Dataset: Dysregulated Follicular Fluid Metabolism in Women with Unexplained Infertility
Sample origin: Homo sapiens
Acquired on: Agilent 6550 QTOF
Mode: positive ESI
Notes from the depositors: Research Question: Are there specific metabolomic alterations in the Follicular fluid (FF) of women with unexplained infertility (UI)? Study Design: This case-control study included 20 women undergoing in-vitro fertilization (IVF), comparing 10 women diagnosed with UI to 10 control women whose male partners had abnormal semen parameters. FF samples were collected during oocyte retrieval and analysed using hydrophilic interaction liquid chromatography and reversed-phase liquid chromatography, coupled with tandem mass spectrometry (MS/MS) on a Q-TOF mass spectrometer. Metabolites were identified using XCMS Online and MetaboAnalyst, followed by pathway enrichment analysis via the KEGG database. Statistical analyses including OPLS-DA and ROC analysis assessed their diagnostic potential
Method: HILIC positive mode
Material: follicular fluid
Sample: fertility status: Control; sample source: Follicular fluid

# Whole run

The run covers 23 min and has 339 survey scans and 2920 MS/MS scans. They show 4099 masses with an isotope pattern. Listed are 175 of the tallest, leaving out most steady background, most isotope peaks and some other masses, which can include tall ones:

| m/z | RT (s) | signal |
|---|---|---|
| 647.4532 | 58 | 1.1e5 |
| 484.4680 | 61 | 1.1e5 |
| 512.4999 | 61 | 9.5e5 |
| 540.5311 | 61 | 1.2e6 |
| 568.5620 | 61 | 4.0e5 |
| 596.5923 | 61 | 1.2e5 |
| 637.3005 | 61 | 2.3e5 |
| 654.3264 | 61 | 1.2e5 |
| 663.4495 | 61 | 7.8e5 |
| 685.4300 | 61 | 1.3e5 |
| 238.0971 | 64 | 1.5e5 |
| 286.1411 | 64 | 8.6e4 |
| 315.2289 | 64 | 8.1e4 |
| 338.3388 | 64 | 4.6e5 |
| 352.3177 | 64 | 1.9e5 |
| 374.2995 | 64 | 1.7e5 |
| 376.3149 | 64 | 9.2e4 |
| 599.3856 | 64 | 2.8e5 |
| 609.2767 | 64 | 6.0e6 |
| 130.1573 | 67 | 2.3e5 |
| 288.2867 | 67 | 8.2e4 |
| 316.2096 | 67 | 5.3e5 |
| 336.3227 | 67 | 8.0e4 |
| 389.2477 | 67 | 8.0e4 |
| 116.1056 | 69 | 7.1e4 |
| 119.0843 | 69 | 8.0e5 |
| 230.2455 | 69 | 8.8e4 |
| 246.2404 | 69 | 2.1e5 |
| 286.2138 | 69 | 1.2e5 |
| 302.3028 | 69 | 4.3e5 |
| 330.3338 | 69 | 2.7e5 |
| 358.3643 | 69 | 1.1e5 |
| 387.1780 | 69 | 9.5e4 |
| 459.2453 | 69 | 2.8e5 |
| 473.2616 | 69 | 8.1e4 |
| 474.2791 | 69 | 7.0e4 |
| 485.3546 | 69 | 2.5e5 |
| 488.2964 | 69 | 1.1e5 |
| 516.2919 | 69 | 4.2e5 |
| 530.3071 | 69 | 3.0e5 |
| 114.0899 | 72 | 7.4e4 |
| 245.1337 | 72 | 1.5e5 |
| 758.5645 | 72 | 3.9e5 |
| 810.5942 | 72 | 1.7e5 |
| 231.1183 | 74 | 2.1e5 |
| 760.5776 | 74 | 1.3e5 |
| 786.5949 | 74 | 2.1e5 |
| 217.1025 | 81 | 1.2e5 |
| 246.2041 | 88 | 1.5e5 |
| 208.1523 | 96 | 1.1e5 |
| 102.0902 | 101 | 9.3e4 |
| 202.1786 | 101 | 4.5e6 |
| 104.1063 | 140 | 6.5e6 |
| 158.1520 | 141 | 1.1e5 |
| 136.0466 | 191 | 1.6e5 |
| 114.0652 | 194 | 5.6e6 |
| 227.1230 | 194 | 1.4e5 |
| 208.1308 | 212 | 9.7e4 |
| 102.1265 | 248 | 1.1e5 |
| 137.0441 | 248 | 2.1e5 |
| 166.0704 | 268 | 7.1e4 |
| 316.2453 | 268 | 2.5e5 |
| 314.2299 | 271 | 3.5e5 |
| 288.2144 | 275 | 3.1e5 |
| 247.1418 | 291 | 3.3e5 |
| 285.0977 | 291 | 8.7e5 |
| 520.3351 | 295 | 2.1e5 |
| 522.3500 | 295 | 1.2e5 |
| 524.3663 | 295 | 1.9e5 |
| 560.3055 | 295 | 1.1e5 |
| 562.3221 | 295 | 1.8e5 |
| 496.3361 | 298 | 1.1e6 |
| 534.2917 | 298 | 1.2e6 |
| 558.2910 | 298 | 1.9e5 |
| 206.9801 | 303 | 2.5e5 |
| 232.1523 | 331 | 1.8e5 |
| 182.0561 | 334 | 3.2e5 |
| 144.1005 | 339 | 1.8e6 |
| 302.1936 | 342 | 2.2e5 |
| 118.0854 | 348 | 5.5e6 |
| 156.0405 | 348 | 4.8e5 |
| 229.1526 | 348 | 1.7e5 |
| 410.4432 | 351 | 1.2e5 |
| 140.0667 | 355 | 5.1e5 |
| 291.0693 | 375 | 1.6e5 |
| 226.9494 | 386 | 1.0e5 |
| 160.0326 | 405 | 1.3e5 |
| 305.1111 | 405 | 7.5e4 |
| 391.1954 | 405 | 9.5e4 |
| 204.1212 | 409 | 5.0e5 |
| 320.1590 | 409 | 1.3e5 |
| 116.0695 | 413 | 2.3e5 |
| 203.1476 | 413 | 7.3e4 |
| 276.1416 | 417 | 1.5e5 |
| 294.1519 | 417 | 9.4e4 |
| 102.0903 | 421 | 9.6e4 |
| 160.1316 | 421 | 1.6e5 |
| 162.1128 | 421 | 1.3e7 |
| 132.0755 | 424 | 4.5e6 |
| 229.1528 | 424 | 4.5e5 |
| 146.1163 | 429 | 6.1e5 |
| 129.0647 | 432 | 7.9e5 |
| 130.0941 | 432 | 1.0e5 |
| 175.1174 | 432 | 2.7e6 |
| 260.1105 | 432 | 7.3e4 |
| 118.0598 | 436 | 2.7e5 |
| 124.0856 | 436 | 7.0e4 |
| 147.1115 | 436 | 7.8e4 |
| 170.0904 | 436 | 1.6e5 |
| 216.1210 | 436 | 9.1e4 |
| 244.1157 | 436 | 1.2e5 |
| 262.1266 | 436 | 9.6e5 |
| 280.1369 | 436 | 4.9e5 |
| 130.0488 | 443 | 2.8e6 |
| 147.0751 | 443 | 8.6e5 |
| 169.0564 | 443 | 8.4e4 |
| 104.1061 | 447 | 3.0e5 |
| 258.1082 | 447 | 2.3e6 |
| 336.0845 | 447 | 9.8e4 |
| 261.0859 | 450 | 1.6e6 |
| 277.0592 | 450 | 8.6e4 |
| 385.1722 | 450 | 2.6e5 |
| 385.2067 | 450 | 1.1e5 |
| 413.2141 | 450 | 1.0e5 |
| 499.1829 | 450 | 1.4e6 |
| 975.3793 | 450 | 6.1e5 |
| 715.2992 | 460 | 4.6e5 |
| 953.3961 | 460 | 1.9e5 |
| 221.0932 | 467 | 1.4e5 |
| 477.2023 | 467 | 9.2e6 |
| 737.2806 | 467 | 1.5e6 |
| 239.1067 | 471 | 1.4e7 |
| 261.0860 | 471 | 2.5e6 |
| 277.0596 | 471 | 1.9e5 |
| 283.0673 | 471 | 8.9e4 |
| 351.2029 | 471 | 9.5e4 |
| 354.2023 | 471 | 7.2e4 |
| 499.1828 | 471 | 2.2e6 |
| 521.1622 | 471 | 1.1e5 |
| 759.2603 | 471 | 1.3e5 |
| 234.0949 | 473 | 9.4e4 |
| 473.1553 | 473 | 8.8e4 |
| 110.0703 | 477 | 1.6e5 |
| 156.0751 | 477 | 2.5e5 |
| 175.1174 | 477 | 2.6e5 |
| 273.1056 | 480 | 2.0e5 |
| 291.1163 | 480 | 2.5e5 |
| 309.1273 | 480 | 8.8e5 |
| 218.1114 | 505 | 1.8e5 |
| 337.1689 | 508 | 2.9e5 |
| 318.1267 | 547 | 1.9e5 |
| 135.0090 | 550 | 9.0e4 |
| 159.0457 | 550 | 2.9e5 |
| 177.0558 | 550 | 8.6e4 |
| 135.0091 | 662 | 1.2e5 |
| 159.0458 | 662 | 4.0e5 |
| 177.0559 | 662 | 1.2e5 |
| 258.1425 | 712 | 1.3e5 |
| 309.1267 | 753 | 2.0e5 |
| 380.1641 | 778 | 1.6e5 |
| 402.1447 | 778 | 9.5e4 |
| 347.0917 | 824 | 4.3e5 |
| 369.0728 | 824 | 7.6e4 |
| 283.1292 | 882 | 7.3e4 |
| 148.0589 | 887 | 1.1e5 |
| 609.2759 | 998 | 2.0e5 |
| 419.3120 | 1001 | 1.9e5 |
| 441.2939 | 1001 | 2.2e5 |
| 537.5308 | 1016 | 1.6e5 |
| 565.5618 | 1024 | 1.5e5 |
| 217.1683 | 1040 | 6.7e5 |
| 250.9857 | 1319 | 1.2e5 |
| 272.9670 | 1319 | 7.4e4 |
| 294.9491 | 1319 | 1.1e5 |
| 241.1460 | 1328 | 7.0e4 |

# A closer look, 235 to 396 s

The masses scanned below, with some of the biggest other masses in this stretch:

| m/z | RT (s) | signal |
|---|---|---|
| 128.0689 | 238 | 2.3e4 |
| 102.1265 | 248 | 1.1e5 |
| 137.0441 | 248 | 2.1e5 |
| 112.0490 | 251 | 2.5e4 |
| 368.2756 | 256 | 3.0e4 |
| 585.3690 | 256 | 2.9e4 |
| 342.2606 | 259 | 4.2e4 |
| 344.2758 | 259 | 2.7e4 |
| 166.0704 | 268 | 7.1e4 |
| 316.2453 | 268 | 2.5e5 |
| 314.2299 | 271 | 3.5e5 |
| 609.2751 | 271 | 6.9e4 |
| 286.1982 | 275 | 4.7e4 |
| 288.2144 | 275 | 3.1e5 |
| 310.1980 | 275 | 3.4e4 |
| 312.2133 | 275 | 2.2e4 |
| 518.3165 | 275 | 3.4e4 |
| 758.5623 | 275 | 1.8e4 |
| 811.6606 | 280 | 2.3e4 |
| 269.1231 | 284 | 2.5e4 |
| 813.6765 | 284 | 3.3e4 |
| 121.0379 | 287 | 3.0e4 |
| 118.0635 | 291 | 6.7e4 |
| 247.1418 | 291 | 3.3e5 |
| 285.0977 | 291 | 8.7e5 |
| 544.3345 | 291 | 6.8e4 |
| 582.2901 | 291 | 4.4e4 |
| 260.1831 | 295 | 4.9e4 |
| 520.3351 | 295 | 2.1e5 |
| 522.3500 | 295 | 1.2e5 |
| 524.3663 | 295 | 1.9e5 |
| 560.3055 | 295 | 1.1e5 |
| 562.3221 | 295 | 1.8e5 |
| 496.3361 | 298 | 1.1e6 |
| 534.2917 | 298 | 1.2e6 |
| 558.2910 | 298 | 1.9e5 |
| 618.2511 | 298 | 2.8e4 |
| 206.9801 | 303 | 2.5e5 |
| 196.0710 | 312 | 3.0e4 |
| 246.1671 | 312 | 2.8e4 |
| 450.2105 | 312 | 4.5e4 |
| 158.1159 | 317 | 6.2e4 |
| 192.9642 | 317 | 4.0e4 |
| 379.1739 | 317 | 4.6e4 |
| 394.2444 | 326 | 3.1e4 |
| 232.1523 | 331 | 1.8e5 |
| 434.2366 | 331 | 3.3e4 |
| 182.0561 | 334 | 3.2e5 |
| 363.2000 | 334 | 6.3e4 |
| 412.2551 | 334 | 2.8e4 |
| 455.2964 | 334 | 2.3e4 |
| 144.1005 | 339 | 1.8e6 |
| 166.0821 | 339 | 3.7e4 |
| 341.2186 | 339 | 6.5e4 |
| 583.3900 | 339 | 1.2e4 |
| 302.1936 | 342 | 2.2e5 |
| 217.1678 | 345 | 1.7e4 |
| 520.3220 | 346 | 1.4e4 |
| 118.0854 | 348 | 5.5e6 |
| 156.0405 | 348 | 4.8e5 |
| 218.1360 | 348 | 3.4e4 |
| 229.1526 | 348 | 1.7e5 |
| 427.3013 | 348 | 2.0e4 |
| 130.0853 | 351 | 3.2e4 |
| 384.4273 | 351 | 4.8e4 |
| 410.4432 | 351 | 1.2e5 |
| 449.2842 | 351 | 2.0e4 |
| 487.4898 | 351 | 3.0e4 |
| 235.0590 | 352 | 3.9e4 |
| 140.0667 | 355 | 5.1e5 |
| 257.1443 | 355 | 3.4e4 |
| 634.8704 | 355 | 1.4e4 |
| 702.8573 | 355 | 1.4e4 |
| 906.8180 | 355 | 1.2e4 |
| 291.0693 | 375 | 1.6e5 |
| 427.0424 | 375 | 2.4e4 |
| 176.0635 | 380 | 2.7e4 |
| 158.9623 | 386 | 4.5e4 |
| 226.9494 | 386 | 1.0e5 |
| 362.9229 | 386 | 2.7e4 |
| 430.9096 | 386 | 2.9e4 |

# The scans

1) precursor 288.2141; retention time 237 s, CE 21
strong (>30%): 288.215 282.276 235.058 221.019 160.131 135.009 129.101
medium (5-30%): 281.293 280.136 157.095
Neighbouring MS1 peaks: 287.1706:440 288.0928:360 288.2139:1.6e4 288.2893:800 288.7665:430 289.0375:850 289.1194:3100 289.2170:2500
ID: Tentative composition C15H30NO4+. Much of the strong signal is not assigned to this ion.

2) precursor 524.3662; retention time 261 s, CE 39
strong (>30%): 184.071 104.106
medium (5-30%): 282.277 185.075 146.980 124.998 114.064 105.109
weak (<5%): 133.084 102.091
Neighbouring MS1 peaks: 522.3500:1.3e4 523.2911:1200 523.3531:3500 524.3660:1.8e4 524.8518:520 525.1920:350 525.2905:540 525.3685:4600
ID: Composition C26H55NO7P+; not identified further. Likely class: Glycerophospholipids.
Assigned peaks:
m/z 102.091 C5H12NO+
m/z 104.106 C5H14NO+
m/z 124.998 C2H6O4P+
m/z 184.071 C5H15NO4P+
m/z 282.277 C18H36NO+

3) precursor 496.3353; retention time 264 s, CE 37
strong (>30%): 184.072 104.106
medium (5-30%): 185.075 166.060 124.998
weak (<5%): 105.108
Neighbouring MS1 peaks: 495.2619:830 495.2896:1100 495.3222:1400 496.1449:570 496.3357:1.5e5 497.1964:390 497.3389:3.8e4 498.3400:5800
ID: [M+H]+ of LPC 16:0, C24H50NO7P (rule-based lipid annotation). Branching and the place of the chain on the backbone are not determined.
Assigned peaks:
m/z 104.106 C5H14NO+
m/z 124.998 C2H6O4P+
m/z 184.072 C5H15NO4P+

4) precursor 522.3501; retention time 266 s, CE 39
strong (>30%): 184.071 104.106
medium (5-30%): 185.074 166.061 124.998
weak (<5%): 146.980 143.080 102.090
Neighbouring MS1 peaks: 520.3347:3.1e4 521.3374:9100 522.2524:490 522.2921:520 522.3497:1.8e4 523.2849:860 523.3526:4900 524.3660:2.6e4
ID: Composition C26H53NO7P+; not identified further.
Assigned peaks:
m/z 104.106 C5H14NO+
m/z 124.998 C2H6O4P+
m/z 166.061 C5H13NO3P+
m/z 184.071 C5H15NO4P+

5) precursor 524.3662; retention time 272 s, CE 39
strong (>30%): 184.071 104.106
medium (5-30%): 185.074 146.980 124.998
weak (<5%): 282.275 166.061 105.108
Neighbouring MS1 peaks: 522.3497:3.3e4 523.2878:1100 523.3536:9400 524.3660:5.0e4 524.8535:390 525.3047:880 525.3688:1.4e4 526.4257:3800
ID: Composition C26H55NO7P+; not identified further. Likely class: Glycerophospholipids.
Assigned peaks:
m/z 104.106 C5H14NO+
m/z 124.998 C2H6O4P+
m/z 166.061 C5H13NO3P+
m/z 184.071 C5H15NO4P+

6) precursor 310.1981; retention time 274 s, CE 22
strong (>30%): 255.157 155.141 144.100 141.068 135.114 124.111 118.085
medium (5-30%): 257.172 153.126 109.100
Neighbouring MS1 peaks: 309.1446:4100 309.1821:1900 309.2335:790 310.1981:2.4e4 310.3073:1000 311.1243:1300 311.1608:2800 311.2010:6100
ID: Tentative composition C17H28NO4+.
Assigned peaks:
m/z 109.100 C8H13+
m/z 118.085 C5H12NO2+
m/z 124.111 C8H14N+
m/z 141.068 C11H9+
m/z 144.100 C7H14NO2+
m/z 153.126 C10H17O+
m/z 155.141 C10H19O+
m/z 255.157 C14H23O4+ (C3H5N lost)
m/z 257.172 C14H25O4+ (C3H3N lost)

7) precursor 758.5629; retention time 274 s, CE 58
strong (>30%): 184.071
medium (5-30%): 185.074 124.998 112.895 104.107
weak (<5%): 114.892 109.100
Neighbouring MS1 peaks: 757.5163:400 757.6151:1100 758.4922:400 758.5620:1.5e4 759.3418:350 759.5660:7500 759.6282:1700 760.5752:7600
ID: Lipid: PC 34:2 (C42H80NO8P, [M+H]+). Only the total of carbons and double bonds is known.
Assigned peaks:
m/z 104.107 C5H14NO+
m/z 109.100 C8H13+
m/z 124.998 C2H6O4P+
m/z 184.071 C5H15NO4P+

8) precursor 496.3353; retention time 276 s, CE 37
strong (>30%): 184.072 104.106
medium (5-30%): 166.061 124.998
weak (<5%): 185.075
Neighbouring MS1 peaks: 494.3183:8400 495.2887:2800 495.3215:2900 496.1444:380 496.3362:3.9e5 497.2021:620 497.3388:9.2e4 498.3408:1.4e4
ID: lysophosphatidylcholine; LPC 16:0; C24H50NO7P; [M+H]+.
Assigned peaks:
m/z 104.106 C5H14NO+
m/z 124.998 C2H6O4P+
m/z 166.061 C5H13NO3P+
m/z 184.072 C5H15NO4P+

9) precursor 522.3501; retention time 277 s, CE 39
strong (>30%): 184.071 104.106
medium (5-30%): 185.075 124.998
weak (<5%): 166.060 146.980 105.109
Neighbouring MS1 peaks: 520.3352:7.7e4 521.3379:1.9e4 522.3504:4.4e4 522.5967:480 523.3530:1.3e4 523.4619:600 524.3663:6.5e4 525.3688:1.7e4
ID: Composition C26H53NO7P+; not identified further. Likely class: Glycerophospholipids.
Assigned peaks:
m/z 104.106 C5H14NO+
m/z 124.998 C2H6O4P+
m/z 184.071 C5H15NO4P+

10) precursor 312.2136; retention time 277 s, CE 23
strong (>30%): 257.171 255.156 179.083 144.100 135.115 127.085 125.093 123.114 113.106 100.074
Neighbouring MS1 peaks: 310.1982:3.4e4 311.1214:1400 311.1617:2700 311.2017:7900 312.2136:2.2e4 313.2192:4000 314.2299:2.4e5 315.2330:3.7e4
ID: Fragments with one fitting formula: 113.106 C6H13N2+. Formula: undetermined. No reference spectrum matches.

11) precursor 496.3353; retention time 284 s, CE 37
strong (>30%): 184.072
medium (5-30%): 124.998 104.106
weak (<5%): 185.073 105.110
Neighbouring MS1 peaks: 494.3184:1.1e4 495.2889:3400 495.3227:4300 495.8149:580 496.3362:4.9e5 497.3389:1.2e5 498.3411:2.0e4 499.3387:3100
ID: Lipid: LPC 16:0 (C24H50NO7P, [M+H]+).
Assigned peaks:
m/z 104.106 C5H14NO+
m/z 124.998 C2H6O4P+
m/z 184.072 C5H15NO4P+

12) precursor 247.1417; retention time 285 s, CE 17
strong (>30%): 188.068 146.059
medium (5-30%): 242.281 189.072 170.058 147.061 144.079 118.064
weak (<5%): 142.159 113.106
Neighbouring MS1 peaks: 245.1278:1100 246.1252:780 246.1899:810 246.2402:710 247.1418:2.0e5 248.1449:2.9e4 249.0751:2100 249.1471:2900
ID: Composition C14H19N2O2+; not identified further.
Assigned peaks:
m/z 113.106 C6H13N2+
m/z 118.064 C8H8N+
m/z 144.079 C10H10N+
m/z 146.059 C9H8NO+
m/z 188.068 C11H10NO2+ (C3H9N lost)

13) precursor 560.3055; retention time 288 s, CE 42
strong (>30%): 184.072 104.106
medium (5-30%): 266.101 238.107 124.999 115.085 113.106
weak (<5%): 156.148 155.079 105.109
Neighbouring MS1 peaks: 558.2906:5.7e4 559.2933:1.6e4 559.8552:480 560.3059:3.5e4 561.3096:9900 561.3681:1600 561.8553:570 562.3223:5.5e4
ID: This mass peaks at the same time as that of scan 4, and together they fit one molecule, C26H52NO7P, as [M+H]+ there and [M+K]+ here. Without that clue: Fragments with one fitting formula: 115.085 C5H11N2O+, 113.106 C6H13N2+, 104.106 C5H14NO+. Possible markers: 104.106 (choline). Formula: undetermined. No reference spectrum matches.

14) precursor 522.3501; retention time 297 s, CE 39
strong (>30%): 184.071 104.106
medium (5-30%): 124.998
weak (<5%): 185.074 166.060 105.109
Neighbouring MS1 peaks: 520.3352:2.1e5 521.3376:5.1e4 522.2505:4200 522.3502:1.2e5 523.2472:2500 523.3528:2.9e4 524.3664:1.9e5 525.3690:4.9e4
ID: Fragments are those of a lysophosphatidylcholine. Mass fits LPC 18:1, C26H52NO7P, as [M+H]+. Double-bond position and branching are not determined.
Assigned peaks:
m/z 104.106 C5H14NO+
m/z 124.998 C2H6O4P+
m/z 184.071 C5H15NO4P+

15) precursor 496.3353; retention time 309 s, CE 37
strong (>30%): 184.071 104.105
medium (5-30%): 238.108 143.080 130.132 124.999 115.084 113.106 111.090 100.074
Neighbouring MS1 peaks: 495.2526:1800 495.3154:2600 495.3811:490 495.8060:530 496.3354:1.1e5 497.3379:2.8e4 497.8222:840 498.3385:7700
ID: Fragments are those of a lysophosphatidylcholine. Mass fits LPC 16:0, C24H50NO7P, as [M+H]+. Branching and the place of the chain on the backbone are not determined.
Assigned peaks:
m/z 100.074 C5H10NO+
m/z 104.105 C5H14NO+
m/z 124.999 C2H6O4P+
m/z 184.071 C5H15NO4P+

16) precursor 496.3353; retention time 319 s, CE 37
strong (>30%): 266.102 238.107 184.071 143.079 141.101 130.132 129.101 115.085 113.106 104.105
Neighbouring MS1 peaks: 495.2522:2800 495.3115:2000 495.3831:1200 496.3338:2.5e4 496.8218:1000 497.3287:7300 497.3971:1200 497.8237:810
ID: Lipid: LPC 16:0 (C24H50NO7P, [M+H]+). The spectrum gives chain length, not branching or attachment site.
Assigned peaks:
m/z 104.105 C5H14NO+
m/z 184.071 C5H15NO4P+

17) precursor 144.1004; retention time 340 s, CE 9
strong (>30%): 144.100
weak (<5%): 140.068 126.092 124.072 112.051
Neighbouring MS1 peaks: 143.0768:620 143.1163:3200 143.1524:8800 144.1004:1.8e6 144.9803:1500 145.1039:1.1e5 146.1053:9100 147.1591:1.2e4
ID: Composition C7H14NO2+; not identified further.

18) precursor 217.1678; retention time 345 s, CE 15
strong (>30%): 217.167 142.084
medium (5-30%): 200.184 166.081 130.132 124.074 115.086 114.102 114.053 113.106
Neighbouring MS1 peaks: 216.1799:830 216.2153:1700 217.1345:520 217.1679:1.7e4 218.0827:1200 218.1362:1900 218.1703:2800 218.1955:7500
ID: Fragments with one fitting formula: 113.106 C6H13N2+. Formula: undetermined. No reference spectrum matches.

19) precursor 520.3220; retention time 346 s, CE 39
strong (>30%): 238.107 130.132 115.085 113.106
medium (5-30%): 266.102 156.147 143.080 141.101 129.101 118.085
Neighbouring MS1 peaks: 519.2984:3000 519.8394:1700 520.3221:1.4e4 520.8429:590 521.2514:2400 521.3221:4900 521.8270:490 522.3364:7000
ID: Fragments with one fitting formula: 143.080 C6H11N2O2+, 130.132 C6H16N3+, 118.085 C5H12NO2+, 115.085 C5H11N2O+, 113.106 C6H13N2+. Formula: undetermined. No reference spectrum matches.

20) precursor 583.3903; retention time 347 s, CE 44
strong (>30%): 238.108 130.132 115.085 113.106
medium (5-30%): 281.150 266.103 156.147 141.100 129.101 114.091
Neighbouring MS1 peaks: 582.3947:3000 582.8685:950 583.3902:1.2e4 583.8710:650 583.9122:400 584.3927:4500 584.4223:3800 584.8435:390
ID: Fragments with one fitting formula: 130.132 C6H16N3+, 115.085 C5H11N2O+, 114.091 C6H12NO+, 113.106 C6H13N2+. Formula: undetermined. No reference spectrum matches.

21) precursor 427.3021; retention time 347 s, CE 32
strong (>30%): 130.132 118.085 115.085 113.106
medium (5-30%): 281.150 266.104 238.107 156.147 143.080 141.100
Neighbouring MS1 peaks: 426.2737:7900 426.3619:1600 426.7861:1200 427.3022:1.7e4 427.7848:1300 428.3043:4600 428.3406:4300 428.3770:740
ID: Fragments with one fitting formula: 143.080 C6H11N2O2+, 130.132 C6H16N3+, 118.085 C5H12NO2+, 115.085 C5H11N2O+, 113.106 C6H13N2+. Formula: undetermined. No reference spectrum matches.

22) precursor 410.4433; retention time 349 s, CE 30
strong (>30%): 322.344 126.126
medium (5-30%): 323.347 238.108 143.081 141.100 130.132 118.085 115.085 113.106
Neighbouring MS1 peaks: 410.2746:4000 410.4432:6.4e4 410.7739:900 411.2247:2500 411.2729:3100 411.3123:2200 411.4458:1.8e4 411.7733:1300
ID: Fragments with one fitting formula: 130.132 C6H16N3+, 126.126 C8H16N+, 118.085 C5H12NO2+, 115.085 C5H11N2O+, 113.106 C6H13N2+. Formula: undetermined. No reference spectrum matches.

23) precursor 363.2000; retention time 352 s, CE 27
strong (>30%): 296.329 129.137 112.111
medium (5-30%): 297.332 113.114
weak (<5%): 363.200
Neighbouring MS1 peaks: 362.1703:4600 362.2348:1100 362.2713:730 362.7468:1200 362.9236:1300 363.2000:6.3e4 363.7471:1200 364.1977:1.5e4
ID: Fragments with one fitting formula: 129.137 C7H17N2+, 112.111 C7H14N+. Formula: undetermined. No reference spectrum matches.

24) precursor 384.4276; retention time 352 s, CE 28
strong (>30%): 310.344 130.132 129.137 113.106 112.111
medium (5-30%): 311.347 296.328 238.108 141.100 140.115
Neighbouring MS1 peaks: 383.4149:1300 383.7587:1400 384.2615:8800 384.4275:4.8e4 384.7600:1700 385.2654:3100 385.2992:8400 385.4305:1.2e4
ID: Fragments with one fitting formula: 130.132 C6H16N3+, 129.137 C7H17N2+, 113.106 C6H13N2+, 112.111 C7H14N+. Ranked ion formulas (unconfirmed): C24H54N3+ 0.32. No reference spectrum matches.

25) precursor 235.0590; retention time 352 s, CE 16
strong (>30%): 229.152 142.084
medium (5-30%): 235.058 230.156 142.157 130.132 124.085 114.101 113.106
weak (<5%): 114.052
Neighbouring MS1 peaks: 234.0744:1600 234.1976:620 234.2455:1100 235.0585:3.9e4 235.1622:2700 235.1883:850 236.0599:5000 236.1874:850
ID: Fragments with one fitting formula: 114.101 C5H12N3+. Formula: undetermined. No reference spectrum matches.

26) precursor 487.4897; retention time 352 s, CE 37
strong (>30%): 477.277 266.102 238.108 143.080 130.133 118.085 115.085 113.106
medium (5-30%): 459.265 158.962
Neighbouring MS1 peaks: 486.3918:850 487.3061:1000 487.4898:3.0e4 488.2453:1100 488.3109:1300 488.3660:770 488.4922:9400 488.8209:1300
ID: Fragments with one fitting formula: 143.080 C6H11N2O2+, 130.133 C6H16N3+, 118.085 C5H12NO2+, 115.085 C5H11N2O+, 113.106 C6H13N2+. Formula: undetermined. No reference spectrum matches.

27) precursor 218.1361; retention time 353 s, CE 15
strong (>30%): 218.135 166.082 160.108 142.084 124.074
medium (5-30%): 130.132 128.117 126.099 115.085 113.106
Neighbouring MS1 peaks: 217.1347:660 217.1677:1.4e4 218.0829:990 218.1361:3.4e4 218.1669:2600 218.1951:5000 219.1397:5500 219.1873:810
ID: Tentative composition C10H20NO4+. A better scan would help confirm this.

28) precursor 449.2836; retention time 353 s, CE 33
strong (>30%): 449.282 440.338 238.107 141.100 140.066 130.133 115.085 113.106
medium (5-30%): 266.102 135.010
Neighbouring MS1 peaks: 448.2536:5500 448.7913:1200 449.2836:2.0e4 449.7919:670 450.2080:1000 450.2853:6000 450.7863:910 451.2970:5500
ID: Fragments with one fitting formula: 130.133 C6H16N3+, 115.085 C5H11N2O+, 113.106 C6H13N2+. Formula: undetermined. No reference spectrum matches.

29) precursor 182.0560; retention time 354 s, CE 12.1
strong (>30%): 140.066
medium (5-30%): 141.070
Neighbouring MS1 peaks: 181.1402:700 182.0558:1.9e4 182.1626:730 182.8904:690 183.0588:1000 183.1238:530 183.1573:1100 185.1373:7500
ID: This mass peaks at the same time as that of scan 17, and together they fit one molecule, C7H13NO2, as [M+H]+ there and [M+K]+ here. The ion is then C7H13KNO2+.

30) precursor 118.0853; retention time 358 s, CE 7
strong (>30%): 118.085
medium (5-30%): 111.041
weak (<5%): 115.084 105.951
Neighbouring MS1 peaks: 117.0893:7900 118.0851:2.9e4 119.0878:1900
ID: Composition C5H12NO2+; not identified further.

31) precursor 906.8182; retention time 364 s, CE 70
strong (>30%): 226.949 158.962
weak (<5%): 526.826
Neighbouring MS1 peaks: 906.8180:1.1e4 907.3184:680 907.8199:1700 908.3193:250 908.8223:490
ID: Likely salt cluster ion: C13H9O22F6Na12+.

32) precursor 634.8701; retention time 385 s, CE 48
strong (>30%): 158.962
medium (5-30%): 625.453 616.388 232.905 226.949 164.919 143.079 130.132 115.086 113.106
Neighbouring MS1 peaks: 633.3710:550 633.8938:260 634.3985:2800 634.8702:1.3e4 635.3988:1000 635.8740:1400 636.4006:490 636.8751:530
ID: Fragments with one fitting formula: 115.086 C5H11N2O+, 113.106 C6H13N2+. Formula: undetermined. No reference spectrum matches.

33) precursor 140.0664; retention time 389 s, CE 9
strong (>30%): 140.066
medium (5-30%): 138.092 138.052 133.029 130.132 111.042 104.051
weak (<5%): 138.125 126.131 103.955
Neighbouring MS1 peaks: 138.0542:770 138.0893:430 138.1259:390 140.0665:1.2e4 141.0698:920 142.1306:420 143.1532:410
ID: Tentative composition C5H11NNaO2+. Another ion of the same compound would help confirm this.

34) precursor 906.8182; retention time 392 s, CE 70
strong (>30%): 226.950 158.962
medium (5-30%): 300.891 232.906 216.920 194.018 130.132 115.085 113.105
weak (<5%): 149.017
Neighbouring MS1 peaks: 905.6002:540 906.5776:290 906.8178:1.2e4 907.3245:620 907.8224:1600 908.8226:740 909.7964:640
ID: Likely salt cluster ion: C13H9O22F6Na12+.

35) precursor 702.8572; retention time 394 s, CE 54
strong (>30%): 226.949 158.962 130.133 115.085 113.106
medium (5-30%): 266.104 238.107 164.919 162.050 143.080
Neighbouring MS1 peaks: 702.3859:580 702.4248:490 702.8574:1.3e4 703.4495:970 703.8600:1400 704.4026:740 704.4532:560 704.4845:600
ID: Fragments with one fitting formula: 143.080 C6H11N2O2+, 130.133 C6H16N3+, 115.085 C5H11N2O+, 113.106 C6H13N2+. Formula: undetermined. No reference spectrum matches.

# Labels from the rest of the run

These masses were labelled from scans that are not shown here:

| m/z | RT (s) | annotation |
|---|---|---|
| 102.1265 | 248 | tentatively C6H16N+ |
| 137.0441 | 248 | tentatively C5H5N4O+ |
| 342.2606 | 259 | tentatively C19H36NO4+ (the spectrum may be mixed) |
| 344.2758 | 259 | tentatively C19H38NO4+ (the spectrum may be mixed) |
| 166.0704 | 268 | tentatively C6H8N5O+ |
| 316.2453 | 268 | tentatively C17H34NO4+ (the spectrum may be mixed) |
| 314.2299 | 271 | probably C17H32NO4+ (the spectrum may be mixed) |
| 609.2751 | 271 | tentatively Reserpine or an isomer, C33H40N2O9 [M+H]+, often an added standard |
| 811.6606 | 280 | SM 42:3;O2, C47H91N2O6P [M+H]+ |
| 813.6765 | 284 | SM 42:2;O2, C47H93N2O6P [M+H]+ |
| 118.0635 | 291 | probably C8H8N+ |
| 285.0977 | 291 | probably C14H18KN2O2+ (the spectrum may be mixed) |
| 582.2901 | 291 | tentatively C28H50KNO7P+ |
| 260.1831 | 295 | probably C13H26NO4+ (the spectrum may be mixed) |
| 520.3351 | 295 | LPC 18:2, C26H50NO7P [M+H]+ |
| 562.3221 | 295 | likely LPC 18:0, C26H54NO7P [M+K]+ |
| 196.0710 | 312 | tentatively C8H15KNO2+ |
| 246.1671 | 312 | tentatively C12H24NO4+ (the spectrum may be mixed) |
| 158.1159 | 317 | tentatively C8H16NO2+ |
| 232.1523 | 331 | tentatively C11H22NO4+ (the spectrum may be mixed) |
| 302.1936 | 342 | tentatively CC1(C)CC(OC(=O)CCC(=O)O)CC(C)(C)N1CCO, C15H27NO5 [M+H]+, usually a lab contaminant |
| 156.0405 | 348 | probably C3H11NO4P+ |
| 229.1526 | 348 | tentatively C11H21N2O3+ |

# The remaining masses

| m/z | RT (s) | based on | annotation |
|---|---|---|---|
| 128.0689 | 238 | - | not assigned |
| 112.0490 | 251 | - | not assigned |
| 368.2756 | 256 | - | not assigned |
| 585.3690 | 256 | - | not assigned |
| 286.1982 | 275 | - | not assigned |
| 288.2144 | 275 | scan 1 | tentatively C15H30NO4+ (the spectrum may be mixed) |
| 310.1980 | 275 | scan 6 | tentatively C17H28NO4+ |
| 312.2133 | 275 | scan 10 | not assigned |
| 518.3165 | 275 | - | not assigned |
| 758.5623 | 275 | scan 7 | PC 34:2, C42H80NO8P [M+H]+ |
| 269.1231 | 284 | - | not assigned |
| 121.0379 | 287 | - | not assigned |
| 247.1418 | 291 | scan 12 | C14H19N2O2+ |
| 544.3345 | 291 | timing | probably [M+Na]+ of the molecule that gives 522.3500 (LPC 18:1) |
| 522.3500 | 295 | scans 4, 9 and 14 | LPC 18:1, C26H52NO7P [M+H]+ |
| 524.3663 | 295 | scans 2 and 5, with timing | probably [M+H]+ of the molecule that gives 562.3221 (likely LPC 18:0) |
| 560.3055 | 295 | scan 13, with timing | probably [M+K]+ of the molecule that gives 522.3500 (LPC 18:1) |
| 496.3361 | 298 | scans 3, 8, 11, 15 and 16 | LPC 16:0, C24H50NO7P [M+H]+ |
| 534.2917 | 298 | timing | probably [M+K]+ of the molecule that gives 496.3361 (LPC 16:0) |
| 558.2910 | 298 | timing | probably [M+K]+ of the molecule that gives 520.3351 (LPC 18:2) |
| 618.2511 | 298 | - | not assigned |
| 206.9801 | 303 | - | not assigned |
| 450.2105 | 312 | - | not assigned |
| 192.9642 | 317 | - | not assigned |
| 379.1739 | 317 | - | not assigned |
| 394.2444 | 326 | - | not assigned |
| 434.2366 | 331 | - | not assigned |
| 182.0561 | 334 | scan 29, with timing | probably [M+K]+ of the molecule that gives 144.1005 (C7H13NO2) |
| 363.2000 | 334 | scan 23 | not assigned |
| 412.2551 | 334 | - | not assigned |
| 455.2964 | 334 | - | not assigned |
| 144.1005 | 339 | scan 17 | C7H14NO2+, which with 166.0821 and 182.0561 fits [M+H]+ of C7H13NO2 |
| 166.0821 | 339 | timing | probably [M+Na]+ of the molecule that gives 144.1005 (C7H13NO2) |
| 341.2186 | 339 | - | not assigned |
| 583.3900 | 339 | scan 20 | not assigned |
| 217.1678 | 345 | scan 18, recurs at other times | not assigned (perhaps background, or a peak's tail) |
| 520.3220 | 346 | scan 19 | not assigned |
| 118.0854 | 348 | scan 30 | probably C5H12NO2+ |
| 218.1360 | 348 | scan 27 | tentatively C10H20NO4+ |
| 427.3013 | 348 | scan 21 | not assigned |
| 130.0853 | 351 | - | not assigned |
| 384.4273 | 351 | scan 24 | not assigned |
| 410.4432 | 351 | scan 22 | not assigned |
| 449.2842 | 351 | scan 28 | not assigned |
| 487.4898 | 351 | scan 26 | not assigned |
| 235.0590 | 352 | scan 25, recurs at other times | not assigned (perhaps background, or a peak's tail) |
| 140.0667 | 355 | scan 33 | tentatively C5H11NNaO2+ |
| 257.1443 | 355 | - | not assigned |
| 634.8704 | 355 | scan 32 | not assigned |
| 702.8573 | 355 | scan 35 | not assigned |
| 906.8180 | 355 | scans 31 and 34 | probably a salt cluster ion |
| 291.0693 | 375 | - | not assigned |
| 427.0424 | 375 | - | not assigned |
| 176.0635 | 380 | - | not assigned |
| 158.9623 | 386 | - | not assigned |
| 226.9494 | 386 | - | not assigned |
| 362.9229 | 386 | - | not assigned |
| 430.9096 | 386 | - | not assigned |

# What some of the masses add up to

- At 295 s, 3 masses probably come from one molecule, LPC 18:1 (C26H52NO7P): 522.3500 [M+H]+, 544.3345 [M+Na]+ and 560.3055 [M+K]+.
- At 295 s, 2 masses probably come from one molecule, LPC 18:2 (C26H50NO7P): 520.3351 [M+H]+ and 558.2910 [M+K]+.
- At 295 s, 2 masses probably come from one molecule, likely LPC 18:0 (C26H54NO7P): 562.3221 [M+K]+ and 524.3663 [M+H]+.
- At 298 s, 2 masses probably come from one molecule, LPC 16:0 (C24H50NO7P): 496.3361 [M+H]+ and 534.2917 [M+K]+.
- At 339 s, 3 masses probably come from one molecule, C7H13NO2: 144.1005 [M+H]+, 166.0821 [M+Na]+ and 182.0561 [M+K]+.